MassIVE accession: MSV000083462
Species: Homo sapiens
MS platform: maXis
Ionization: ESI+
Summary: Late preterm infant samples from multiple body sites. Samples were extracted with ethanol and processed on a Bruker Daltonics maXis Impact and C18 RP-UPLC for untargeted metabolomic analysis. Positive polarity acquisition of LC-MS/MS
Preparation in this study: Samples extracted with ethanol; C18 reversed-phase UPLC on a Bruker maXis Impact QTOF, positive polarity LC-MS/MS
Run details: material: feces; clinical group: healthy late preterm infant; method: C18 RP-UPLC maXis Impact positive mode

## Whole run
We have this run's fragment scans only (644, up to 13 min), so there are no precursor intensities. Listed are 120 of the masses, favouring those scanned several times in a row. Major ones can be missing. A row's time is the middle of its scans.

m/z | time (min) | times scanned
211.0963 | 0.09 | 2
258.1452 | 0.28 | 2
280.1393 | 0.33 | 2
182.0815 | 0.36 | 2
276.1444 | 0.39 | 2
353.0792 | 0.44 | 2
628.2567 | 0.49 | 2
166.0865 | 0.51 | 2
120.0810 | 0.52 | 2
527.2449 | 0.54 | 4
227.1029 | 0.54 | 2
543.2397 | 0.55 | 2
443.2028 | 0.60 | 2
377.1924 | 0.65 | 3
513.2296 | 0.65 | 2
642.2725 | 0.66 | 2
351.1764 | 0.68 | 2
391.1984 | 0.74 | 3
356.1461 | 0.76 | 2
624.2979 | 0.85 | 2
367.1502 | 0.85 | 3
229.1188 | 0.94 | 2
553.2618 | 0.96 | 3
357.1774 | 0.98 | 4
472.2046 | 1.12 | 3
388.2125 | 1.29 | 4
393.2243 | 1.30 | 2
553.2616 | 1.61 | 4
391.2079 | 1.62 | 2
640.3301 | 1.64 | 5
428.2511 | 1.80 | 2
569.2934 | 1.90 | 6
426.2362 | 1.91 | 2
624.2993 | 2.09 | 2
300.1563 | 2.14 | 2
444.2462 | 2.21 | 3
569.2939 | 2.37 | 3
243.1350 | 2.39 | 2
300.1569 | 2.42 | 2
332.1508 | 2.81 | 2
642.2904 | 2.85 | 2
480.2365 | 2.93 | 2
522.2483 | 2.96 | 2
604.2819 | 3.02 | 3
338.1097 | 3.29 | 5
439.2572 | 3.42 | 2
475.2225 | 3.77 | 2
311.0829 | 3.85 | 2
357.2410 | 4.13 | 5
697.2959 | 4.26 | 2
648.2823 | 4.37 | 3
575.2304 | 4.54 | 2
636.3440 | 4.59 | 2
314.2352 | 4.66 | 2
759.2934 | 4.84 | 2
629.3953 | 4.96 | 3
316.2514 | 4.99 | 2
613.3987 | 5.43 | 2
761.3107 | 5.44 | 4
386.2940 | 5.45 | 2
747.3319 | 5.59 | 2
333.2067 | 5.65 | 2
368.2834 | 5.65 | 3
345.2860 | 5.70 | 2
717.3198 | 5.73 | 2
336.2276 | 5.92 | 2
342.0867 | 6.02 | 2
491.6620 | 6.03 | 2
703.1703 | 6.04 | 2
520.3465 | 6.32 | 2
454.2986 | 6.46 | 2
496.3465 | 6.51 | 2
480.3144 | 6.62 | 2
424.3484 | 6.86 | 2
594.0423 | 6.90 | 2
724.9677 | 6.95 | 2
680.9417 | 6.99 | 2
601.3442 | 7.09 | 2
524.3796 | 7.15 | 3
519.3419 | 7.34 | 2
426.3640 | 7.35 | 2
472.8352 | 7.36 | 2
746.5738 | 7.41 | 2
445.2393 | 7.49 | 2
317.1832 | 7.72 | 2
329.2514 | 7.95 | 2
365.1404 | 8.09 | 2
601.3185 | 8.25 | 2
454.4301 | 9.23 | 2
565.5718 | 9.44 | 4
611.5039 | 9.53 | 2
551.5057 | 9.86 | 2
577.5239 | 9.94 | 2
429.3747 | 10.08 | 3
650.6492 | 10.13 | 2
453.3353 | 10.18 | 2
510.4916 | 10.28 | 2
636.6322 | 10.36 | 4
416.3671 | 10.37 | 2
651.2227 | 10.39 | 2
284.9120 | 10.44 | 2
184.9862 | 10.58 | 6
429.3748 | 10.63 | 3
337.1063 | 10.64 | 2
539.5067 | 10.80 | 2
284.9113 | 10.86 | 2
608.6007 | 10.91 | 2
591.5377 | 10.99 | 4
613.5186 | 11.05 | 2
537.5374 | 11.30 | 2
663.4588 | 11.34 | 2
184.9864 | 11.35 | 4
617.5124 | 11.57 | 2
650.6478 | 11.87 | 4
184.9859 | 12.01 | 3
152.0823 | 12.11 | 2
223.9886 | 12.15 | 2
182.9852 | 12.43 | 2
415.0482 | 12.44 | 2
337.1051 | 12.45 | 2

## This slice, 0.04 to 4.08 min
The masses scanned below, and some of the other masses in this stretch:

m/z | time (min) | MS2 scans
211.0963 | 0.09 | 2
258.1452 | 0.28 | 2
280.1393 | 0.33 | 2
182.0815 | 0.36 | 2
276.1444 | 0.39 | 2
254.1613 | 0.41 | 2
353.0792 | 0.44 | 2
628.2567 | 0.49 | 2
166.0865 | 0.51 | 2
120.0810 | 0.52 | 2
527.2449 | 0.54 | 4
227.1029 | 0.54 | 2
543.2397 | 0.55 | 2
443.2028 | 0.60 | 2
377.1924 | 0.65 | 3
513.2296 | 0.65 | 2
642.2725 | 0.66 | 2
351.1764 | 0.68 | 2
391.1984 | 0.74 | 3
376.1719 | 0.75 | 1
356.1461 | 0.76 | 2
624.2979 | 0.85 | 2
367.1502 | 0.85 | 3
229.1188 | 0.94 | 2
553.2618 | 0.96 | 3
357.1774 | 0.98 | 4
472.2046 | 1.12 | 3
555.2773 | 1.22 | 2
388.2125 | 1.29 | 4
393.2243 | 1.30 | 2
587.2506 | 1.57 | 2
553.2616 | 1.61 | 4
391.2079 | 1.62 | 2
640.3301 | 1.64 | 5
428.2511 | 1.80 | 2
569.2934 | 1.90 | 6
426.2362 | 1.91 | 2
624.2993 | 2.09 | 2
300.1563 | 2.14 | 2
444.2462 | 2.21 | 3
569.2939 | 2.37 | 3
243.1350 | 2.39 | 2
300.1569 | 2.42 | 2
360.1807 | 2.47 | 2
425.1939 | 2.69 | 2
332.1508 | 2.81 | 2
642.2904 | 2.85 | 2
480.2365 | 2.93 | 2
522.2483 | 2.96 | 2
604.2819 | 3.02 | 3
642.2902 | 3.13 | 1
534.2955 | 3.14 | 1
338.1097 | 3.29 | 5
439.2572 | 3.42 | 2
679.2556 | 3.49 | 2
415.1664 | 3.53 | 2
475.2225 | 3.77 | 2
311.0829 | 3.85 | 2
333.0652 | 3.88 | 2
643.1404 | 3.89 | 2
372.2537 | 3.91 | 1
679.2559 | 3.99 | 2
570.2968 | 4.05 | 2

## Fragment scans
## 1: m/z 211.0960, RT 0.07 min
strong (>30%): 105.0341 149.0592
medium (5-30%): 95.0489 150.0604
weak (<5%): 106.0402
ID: [M+H]+ of C11H14O4, probably 2-(2-Hydroxyethoxy)ethyl benzoate, O=C(OCCOCCO)c1ccccc1. Estimated probability 0.75. Likely class: Benzene and substituted derivatives.
Chance of each structure for C11H14O4 [M+H]+: 2-(2-Hydroxyethoxy)ethyl benzoate, O=C(OCCOCCO)c1ccccc1 0.75 | something else 0.25
Assigned peaks: 149.0592: C9H9O2+ (loss of C2H6O2) | 105.0341: C7H5O+ benzoyl | 95.0489: C6H7O+

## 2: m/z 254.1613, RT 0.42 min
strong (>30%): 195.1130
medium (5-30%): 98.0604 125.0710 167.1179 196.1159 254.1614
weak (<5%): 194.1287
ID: Tentatively Verpacamide A, NC(N)=NCCCC1NC(=O)C2CCCN2C1=O or a related isomer (C11H19N5O2, [M+H]+). Estimated probability 0.68.
Assigned peaks: 254.1614: precursor | 195.1130: C10H15N2O2+ (loss of CH5N3) | 194.1287: C10H16N3O+ (loss of CH4N2O) | 167.1179: C9H15N2O+ (loss of C2H5N3O) | 125.0710: C6H9N2O+ | 98.0604: C5H8NO+

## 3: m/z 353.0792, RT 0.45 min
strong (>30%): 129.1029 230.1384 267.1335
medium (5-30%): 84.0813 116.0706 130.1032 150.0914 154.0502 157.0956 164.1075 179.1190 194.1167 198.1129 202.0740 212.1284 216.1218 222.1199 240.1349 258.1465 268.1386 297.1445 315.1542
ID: By mass alone: 116.0706 C5H10NO2+, 84.0813 C5H10N+. No formula scored well. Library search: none.

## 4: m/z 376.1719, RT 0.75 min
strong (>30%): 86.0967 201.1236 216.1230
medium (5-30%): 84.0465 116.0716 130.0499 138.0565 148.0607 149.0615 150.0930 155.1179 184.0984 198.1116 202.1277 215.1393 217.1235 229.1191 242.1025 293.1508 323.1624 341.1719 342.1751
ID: C15H26N3O8+; most likely C15H25N3O8 as [M+H]+. No structure assigned. Estimated probability 0.96.
Assigned peaks: 242.1025: C11H16NO5+ | 229.1191: C10H17N2O4+ | 216.1230: C10H18NO4+ | 215.1393: C10H19N2O3+ | 201.1236: C9H17N2O3+ | 184.0984: C9H14NO3+ | 155.1179: C8H15N2O+ | 150.0930: C9H12NO+ | 149.0615: C9H9O2+ | 148.0607: C5H10NO4+ | 138.0565: C7H8NO2+ | 130.0499: C5H8NO3+ | 116.0716: C5H10NO2+ | 86.0967: C5H12N+

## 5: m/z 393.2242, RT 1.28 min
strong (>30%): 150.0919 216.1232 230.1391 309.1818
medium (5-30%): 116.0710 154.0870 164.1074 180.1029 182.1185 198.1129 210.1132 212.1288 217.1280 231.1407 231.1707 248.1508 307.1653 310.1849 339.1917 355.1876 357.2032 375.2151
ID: C17H33N2O8+; most likely C17H32N2O8 as [M+H]+. No structure assigned. Estimated probability 0.97. Likely class: Carboxylic acids and derivatives.
Assigned peaks: 375.2151: C17H31N2O7+ (loss of H2O) | 357.2032: C17H29N2O6+ (loss of 2 H2O) | 339.1917: C17H27N2O5+ (loss of 3 H2O) | 309.1818: C16H25N2O4+ | 307.1653: C16H23N2O4+ | 248.1508: C11H22NO5+ | 231.1707: C11H23N2O3+ | 230.1391: C11H20NO4+ | 216.1232: C10H18NO4+ | 212.1288: C11H18NO3+ | 210.1132: C11H16NO3+ | 198.1129: C10H16NO3+ | 182.1185: C10H16NO2+ | 180.1029: C10H14NO2+ | 164.1074: C10H14NO+ | 154.0870: C8H12NO2+ | 150.0919: C9H12NO+ | 116.0710: C5H10NO2+

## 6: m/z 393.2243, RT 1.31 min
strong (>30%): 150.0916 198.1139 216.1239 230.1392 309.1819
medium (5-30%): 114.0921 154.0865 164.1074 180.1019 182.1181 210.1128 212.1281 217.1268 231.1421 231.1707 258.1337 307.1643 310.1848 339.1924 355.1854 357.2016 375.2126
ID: C17H33N2O8+; most likely C17H32N2O8 as [M+H]+. No structure assigned. Estimated probability 0.98. Likely class: Carboxylic acids and derivatives.
Assigned peaks: 375.2126: C17H31N2O7+ (loss of H2O) | 357.2016: C17H29N2O6+ (loss of 2 H2O) | 339.1924: C17H27N2O5+ (loss of 3 H2O) | 309.1819: C16H25N2O4+ | 258.1337: C12H20NO5+ | 231.1707: C11H23N2O3+ | 230.1392: C11H20NO4+ | 216.1239: C10H18NO4+ | 212.1281: C11H18NO3+ | 210.1128: C11H16NO3+ | 198.1139: C10H16NO3+ | 182.1181: C10H16NO2+ | 180.1019: C10H14NO2+ | 164.1074: C10H14NO+ | 154.0865: C8H12NO2+ | 150.0916: C9H12NO+ | 114.0921: C6H12NO+

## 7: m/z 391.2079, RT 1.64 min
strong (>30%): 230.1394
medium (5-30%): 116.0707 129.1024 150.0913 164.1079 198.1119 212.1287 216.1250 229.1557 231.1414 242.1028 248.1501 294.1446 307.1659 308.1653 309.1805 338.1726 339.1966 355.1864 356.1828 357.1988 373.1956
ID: C17H31N2O8+; most likely C17H30N2O8 as [M+H]+. No structure assigned. Estimated probability 0.94.
Chance of each structure for C17H30N2O8 [M+H]+: CC(C)CC(NCC(=O)C(O)C(O)C(O)CO)C(=O)N1CCCC1C(=O)O (in silico) 0.12 | CCC(C)C(NCC(=O)C(O)C(O)C(O)CO)C(=O)N1CCCC1C(=O)O (in silico) 0.04 | something else 0.84
Assigned peaks: 373.1956: C17H29N2O7+ (loss of H2O) | 355.1864: C17H27N2O6+ (loss of 2 H2O) | 307.1659: C16H23N2O4+ | 248.1501: C11H22NO5+ | 242.1028: C11H16NO5+ | 230.1394: C11H20NO4+ | 229.1557: C11H21N2O3+ | 216.1250: C10H18NO4+ | 212.1287: C11H18NO3+ | 198.1119: C10H16NO3+ | 164.1079: C10H14NO+ | 150.0913: C9H12NO+ | 129.1024: C6H13N2O+ | 116.0707: C5H10NO2+

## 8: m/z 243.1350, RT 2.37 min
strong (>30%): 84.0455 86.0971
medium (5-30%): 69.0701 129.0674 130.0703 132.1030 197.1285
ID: Ion formula C11H19N2O4+; adduct and structure open. Estimated probability 1.00. Likely class: Carboxylic acids and derivatives.
Assigned peaks: 197.1285: C10H17N2O2+ (loss of CH2O2) | 132.1030: C6H14NO2+ | 129.0674: C5H9N2O2+ | 86.0971: C5H12N+ | 84.0455: C4H6NO+ | 69.0701: C5H9+

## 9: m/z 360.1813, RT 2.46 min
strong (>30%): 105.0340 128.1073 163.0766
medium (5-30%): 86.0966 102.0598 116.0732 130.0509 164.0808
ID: Ion formula C20H26NO5+; adduct and structure open. Estimated probability 0.92. Likely class: Benzene and substituted derivatives.
Assigned peaks: 163.0766: C10H11O2+ | 105.0340: C7H5O+

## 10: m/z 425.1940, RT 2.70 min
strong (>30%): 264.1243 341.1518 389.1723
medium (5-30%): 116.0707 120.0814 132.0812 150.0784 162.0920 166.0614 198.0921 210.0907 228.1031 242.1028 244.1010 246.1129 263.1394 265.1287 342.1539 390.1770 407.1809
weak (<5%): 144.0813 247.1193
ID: C20H29N2O8+; most likely C20H28N2O8 as [M+H]+. No structure assigned. Estimated probability 0.99.
Chance of each structure for C20H28N2O8 [M+H]+: O=C(CNC(Cc1ccccc1)C(=O)N1CCCC1C(=O)O)C(O)C(O)C(O)CO (in silico) 0.19 | O=C(O)C1CCCN1C(=O)C(Cc1ccccc1)NCC1(O)OC(CO)C(O)C1O (in silico) 0.04 | something else 0.77
Assigned peaks: 407.1809: C20H27N2O7+ (loss of H2O) | 389.1723: C20H25N2O6+ (loss of 2 H2O) | 341.1518: C19H21N2O4+ | 264.1243: C14H18NO4+ | 263.1394: C14H19N2O3+ | 246.1129: C14H16NO3+ | 242.1028: C11H16NO5+ | 228.1031: C14H14NO2+ | 210.0907: C14H12NO+ | 198.0921: C13H12NO+ | 162.0920: C10H12NO+ | 144.0813: C10H10N+ | 132.0812: C9H10N+ | 120.0814: C8H10N+ | 116.0707: C5H10NO2+

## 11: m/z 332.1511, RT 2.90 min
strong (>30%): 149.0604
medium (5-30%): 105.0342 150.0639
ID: Best structure, with high confidence: Diethylene glycol dibenzoate, O=C(OCCOCCOC(=O)c1ccccc1)c1ccccc1 (C18H18O5, [M+NH4]+). Estimated probability 0.97.
Chance of each structure for C18H18O5 [M+NH4]+: Diethylene glycol dibenzoate, O=C(OCCOCCOC(=O)c1ccccc1)c1ccccc1 0.97 | something else 0.03
Assigned peaks: 149.0604: C9H9O2+ | 105.0342: C7H5O+ benzoyl

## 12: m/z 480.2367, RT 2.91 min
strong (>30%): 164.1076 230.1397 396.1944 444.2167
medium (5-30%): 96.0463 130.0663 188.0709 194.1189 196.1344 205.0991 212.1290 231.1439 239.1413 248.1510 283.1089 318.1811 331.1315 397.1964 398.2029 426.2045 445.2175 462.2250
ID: C23H34N3O8+; most likely C23H33N3O8 as [M+H]+. No structure assigned. Estimated probability 0.94.
Chance of each structure for C23H33N3O8 [M+H]+: CC(C)CC(NCC(=O)C(O)C(O)C(O)CO)C(=O)NC(Cc1c[nH]c2ccccc12)C(=O)O (in silico) 0.15 | CCC(C)C(NCC(=O)C(O)C(O)C(O)CO)C(=O)NC(Cc1c[nH]c2ccccc12)C(=O)O (in silico) 0.04 | something else 0.81
Assigned peaks: 462.2250: C23H32N3O7+ (loss of H2O) | 444.2167: C23H30N3O6+ (loss of 2 H2O) | 426.2045: C23H28N3O5+ (loss of 3 H2O) | 396.1944: C22H26N3O4+ | 331.1315: C17H19N2O5+ | 318.1811: C17H24N3O3+ | 248.1510: C11H22NO5+ | 239.1413: C12H19N2O3+ | 230.1397: C11H20NO4+ | 212.1290: C11H18NO3+ | 205.0991: C11H13N2O2+ | 196.1344: C11H18NO2+ | 194.1189: C11H16NO2+ | 188.0709: C11H10NO2+ | 164.1076: C10H14NO+ | 130.0663: C9H8N+ | 96.0463: C5H6NO+

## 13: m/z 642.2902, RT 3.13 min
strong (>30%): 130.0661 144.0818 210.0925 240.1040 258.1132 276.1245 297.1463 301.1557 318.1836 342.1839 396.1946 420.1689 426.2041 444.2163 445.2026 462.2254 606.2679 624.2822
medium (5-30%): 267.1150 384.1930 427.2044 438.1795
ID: C29H44N3O13+; most likely C29H43N3O13 as [M+H]+. No structure assigned. Estimated probability 0.96.
Assigned peaks: 624.2822: C29H42N3O12+ (loss of H2O) | 606.2679: C29H40N3O11+ (loss of 2 H2O) | 462.2254: C23H32N3O7+ | 438.1795: C21H28NO9+ | 420.1689: C21H26NO8+ | 384.1930: C21H26N3O4+ | 342.1839: C19H24N3O3+ | 318.1836: C17H24N3O3+ | 301.1557: C17H21N2O3+ | 297.1463: C14H21N2O5+ | 276.1245: C15H18NO4+ | 267.1150: C16H15N2O2+ | 258.1132: C15H16NO3+ | 240.1040: C15H14NO2+ | 210.0925: C14H12NO+ | 144.0818: C10H10N+ | 130.0661: C9H8N+

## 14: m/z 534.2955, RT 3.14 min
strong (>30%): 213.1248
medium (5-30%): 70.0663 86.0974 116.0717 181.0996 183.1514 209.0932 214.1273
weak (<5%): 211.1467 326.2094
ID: C26H40N5O7+; most likely C26H39N5O7 as [M+H]+. No structure assigned. Estimated probability 0.95.
Assigned peaks: 326.2094: C16H28N3O4+ | 213.1248: C10H17N2O3+ | 211.1467: C11H19N2O2+ | 209.0932: C10H13N2O3+ | 183.1514: C10H19N2O+ | 181.0996: C9H13N2O2+ | 116.0717: C5H10NO2+ | 86.0974: C5H12N+ | 70.0663: C4H8N+

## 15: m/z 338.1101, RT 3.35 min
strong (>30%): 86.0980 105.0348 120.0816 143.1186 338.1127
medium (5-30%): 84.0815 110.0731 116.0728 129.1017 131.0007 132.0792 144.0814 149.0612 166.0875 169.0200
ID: By mass alone: 144.0814 C10H10N+, 120.0816 C8H10N+, 86.0980 C5H12N+, 84.0815 C5H10N+. No formula scored well. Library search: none.

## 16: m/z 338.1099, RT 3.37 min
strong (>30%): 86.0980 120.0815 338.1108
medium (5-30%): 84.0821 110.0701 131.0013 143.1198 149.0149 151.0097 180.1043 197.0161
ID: By mass alone: 120.0815 C8H10N+, 86.0980 C5H12N+, 84.0821 C5H10N+. Candidate ion formulas, none certain: C16H21ClN3OS+, score 0.22. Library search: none.

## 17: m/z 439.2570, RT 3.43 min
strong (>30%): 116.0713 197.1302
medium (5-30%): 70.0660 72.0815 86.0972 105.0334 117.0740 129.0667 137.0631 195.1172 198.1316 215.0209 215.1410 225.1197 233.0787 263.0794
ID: C21H35N4O6+; most likely C21H34N4O6 as [M+H]+. No structure assigned. This scan alone may not settle the call. Estimated probability 0.84.
Assigned peaks: 233.0787: C8H13N2O6+ | 225.1197: C6H17N4O5+ | 215.1410: C10H19N2O3+ | 197.1302: C10H17N2O2+ | 195.1172: C15H15+ | 129.0667: C5H9N2O2+ | 116.0713: C5H10NO2+ | 105.0334: C7H5O+ | 86.0972: C5H12N+ | 72.0815: C4H10N+ | 70.0660: C4H8N+

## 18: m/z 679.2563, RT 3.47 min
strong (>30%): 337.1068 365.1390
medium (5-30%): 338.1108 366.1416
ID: Best ion formula, uncertain: C38H40NaO10+. Another ion of the same compound would help confirm this. Estimated probability 0.84.

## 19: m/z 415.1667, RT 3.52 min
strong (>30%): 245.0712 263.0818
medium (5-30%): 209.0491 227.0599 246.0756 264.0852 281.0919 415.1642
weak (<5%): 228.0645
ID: Best ion formula, uncertain: C30H23O2+. May be an in-source fragment. Much of the strong signal is not assigned to this ion.

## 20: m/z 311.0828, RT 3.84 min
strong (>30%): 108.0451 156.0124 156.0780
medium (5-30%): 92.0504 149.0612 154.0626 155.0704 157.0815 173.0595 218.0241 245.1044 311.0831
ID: [M+H]+ of C12H14N4O4S, probably Sulfadimethoxine, COc1cc(NS(=O)(=O)c2ccc(N)cc2)nc(OC)n1. Estimated probability 0.79.
Chance of each structure for C12H14N4O4S [M+H]+: Sulfadimethoxine, COc1cc(NS(=O)(=O)c2ccc(N)cc2)nc(OC)n1 0.79 | sulphamoprine, COc1cc(OC)nc(NS(=O)(=O)c2ccc(N)cc2)n1 0.09 | Sulfadoxine, COc1ncnc(NS(=O)(=O)c2ccc(N)cc2)c1OC 0.05 | something else 0.07
Assigned peaks: 311.0831: precursor | 245.1044: C12H13N4O2+ (loss of H2O2S) | 218.0241: C6H8N3O4S+ (loss of C6H7N) | 156.0780: C6H10N3O2+ | 156.0124: C6H6NO2S+ | 155.0704: C8H11O3+ | 154.0626: C6H8N3O2+ | 149.0612: C9H9O2+ | 108.0451: C6H6NO+ | 92.0504: C6H6N+

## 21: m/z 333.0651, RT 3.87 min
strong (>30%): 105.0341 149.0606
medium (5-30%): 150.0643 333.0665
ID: Appears at about the same time as scan 20, and together they fit one molecule, C12H14N4O4S, as [M+H]+ there and [M+Na]+ here. [M+Na]+ of C12H14N4O4S, probably Sulfadimethoxine, COc1cc(NS(=O)(=O)c2ccc(N)cc2)nc(OC)n1. Estimated probability 0.74. Likely class: Benzene and substituted derivatives. Another ion of the same compound would help confirm this.
Assigned peaks: 333.0665: precursor | 149.0606: C9H9O2+ | 105.0341: C7H5O+

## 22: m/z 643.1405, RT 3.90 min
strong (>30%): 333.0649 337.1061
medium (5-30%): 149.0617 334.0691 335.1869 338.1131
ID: Comes out with scan 20, and the two masses fit one molecule, C12H14N4O4S, as [M+H]+ there and [2M+Na]+ here. That would make the ion C24H28N8NaO8S2+.

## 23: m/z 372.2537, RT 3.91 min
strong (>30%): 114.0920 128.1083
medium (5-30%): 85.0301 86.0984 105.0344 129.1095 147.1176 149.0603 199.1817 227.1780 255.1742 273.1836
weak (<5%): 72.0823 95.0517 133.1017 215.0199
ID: C18H34N3O5+; most likely C18H33N3O5 as [M+H]+. No structure assigned. Estimated probability 0.97.
Assigned peaks: 273.1836: C13H25N2O4+ (loss of C5H9NO) | 227.1780: C12H23N2O2+ | 199.1817: C11H23N2O+ | 149.0603: C9H9O2+ | 147.1176: C11H15+ | 133.1017: C10H13+ | 128.1083: C7H14NO+ | 114.0920: C6H12NO+ | 105.0344: C7H5O+ | 85.0301: C4H5O2+ | 72.0823: C4H10N+

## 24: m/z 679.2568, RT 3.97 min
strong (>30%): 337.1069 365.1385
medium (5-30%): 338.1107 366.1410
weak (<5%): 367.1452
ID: Candidate ion formulas, none certain: C28H43N2O17+, score 0.09. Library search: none.

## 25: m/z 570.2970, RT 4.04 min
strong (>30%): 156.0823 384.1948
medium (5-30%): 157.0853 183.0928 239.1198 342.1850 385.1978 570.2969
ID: Best ion formula, uncertain: C29H40N5O7+. Estimated probability 0.60.
Assigned peaks: 570.2969: precursor | 239.1198: C15H15N2O+ | 183.0928: C12H11N2+ | 156.0823: C11H10N+

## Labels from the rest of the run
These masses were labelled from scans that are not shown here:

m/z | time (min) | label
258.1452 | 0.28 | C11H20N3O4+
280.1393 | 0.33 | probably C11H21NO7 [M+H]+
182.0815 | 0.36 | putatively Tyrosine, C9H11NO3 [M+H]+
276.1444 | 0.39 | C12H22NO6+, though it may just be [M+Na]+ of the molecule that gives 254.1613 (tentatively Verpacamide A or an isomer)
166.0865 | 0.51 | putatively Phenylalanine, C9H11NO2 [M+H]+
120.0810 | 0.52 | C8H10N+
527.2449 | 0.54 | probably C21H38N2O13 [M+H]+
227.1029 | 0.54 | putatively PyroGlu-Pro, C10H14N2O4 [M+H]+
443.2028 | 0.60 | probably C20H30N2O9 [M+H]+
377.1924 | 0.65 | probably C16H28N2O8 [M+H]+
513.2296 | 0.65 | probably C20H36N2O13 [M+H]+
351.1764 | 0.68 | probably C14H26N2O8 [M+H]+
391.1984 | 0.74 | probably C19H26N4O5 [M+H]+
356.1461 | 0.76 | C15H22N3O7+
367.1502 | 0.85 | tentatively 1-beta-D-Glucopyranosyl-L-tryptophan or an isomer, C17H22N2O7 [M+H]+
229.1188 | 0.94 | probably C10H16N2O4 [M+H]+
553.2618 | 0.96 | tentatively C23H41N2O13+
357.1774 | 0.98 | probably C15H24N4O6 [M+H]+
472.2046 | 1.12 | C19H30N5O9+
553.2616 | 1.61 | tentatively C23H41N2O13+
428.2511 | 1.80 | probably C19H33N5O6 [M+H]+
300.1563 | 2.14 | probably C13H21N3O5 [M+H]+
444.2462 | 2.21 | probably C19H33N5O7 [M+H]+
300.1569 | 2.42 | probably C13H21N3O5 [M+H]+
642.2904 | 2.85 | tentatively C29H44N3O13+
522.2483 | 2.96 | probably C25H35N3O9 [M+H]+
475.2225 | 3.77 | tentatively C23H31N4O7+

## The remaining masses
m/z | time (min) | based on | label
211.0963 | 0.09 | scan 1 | likely 2-(2-Hydroxyethoxy)ethyl benzoate, C11H14O4 [M+H]+, usually a lab contaminant
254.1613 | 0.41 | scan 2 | tentatively Verpacamide A or an isomer, C11H19N5O2 [M+H]+
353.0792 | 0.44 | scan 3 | unknown
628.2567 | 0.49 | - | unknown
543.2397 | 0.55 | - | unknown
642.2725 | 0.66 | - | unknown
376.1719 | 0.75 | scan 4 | probably C15H25N3O8 [M+H]+
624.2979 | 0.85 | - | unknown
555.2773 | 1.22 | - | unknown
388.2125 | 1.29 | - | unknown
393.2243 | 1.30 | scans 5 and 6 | probably C17H32N2O8 [M+H]+
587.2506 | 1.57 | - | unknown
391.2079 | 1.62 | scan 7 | probably C17H30N2O8 [M+H]+
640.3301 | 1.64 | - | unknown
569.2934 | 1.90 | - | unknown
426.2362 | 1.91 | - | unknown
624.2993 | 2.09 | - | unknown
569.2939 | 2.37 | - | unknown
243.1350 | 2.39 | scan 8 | C11H19N2O4+
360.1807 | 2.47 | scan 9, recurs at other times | C20H26NO5+ (perhaps background, or a peak's tail)
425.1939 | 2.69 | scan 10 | probably C20H28N2O8 [M+H]+
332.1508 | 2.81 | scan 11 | Diethylene glycol dibenzoate, C18H18O5 [M+NH4]+, usually a lab contaminant
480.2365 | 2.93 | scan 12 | probably C23H33N3O8 [M+H]+
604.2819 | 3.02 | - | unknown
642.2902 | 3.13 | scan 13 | probably C29H43N3O13 [M+H]+
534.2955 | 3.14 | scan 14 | probably C26H39N5O7 [M+H]+
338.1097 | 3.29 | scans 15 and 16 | unknown
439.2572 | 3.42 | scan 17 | probably C21H34N4O6 [M+H]+
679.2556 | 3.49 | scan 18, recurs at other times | tentatively C38H40NaO10+ (perhaps background, or a peak's tail)
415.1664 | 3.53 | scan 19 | tentatively C30H23O2+ (the spectrum may be mixed)
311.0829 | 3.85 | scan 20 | likely Sulfadimethoxine, C12H14N4O4S [M+H]+, often an added standard
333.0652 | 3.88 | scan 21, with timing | probably [M+Na]+ of the molecule that gives 311.0829 (likely Sulfadimethoxine), often an added standard
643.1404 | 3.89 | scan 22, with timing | probably [2M+Na]+ of the molecule that gives 311.0829 (likely Sulfadimethoxine), often an added standard
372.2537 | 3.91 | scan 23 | probably C18H33N3O5 [M+H]+
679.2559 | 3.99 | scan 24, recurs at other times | unknown (perhaps background, or a peak's tail)
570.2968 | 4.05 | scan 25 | tentatively C29H40N5O7+

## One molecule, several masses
- At 3.85 min, 3 masses probably come from one molecule, likely Sulfadimethoxine (C12H14N4O4S), often an added standard: 311.0829 [M+H]+, 333.0652 [M+Na]+ and 643.1404 [2M+Na]+.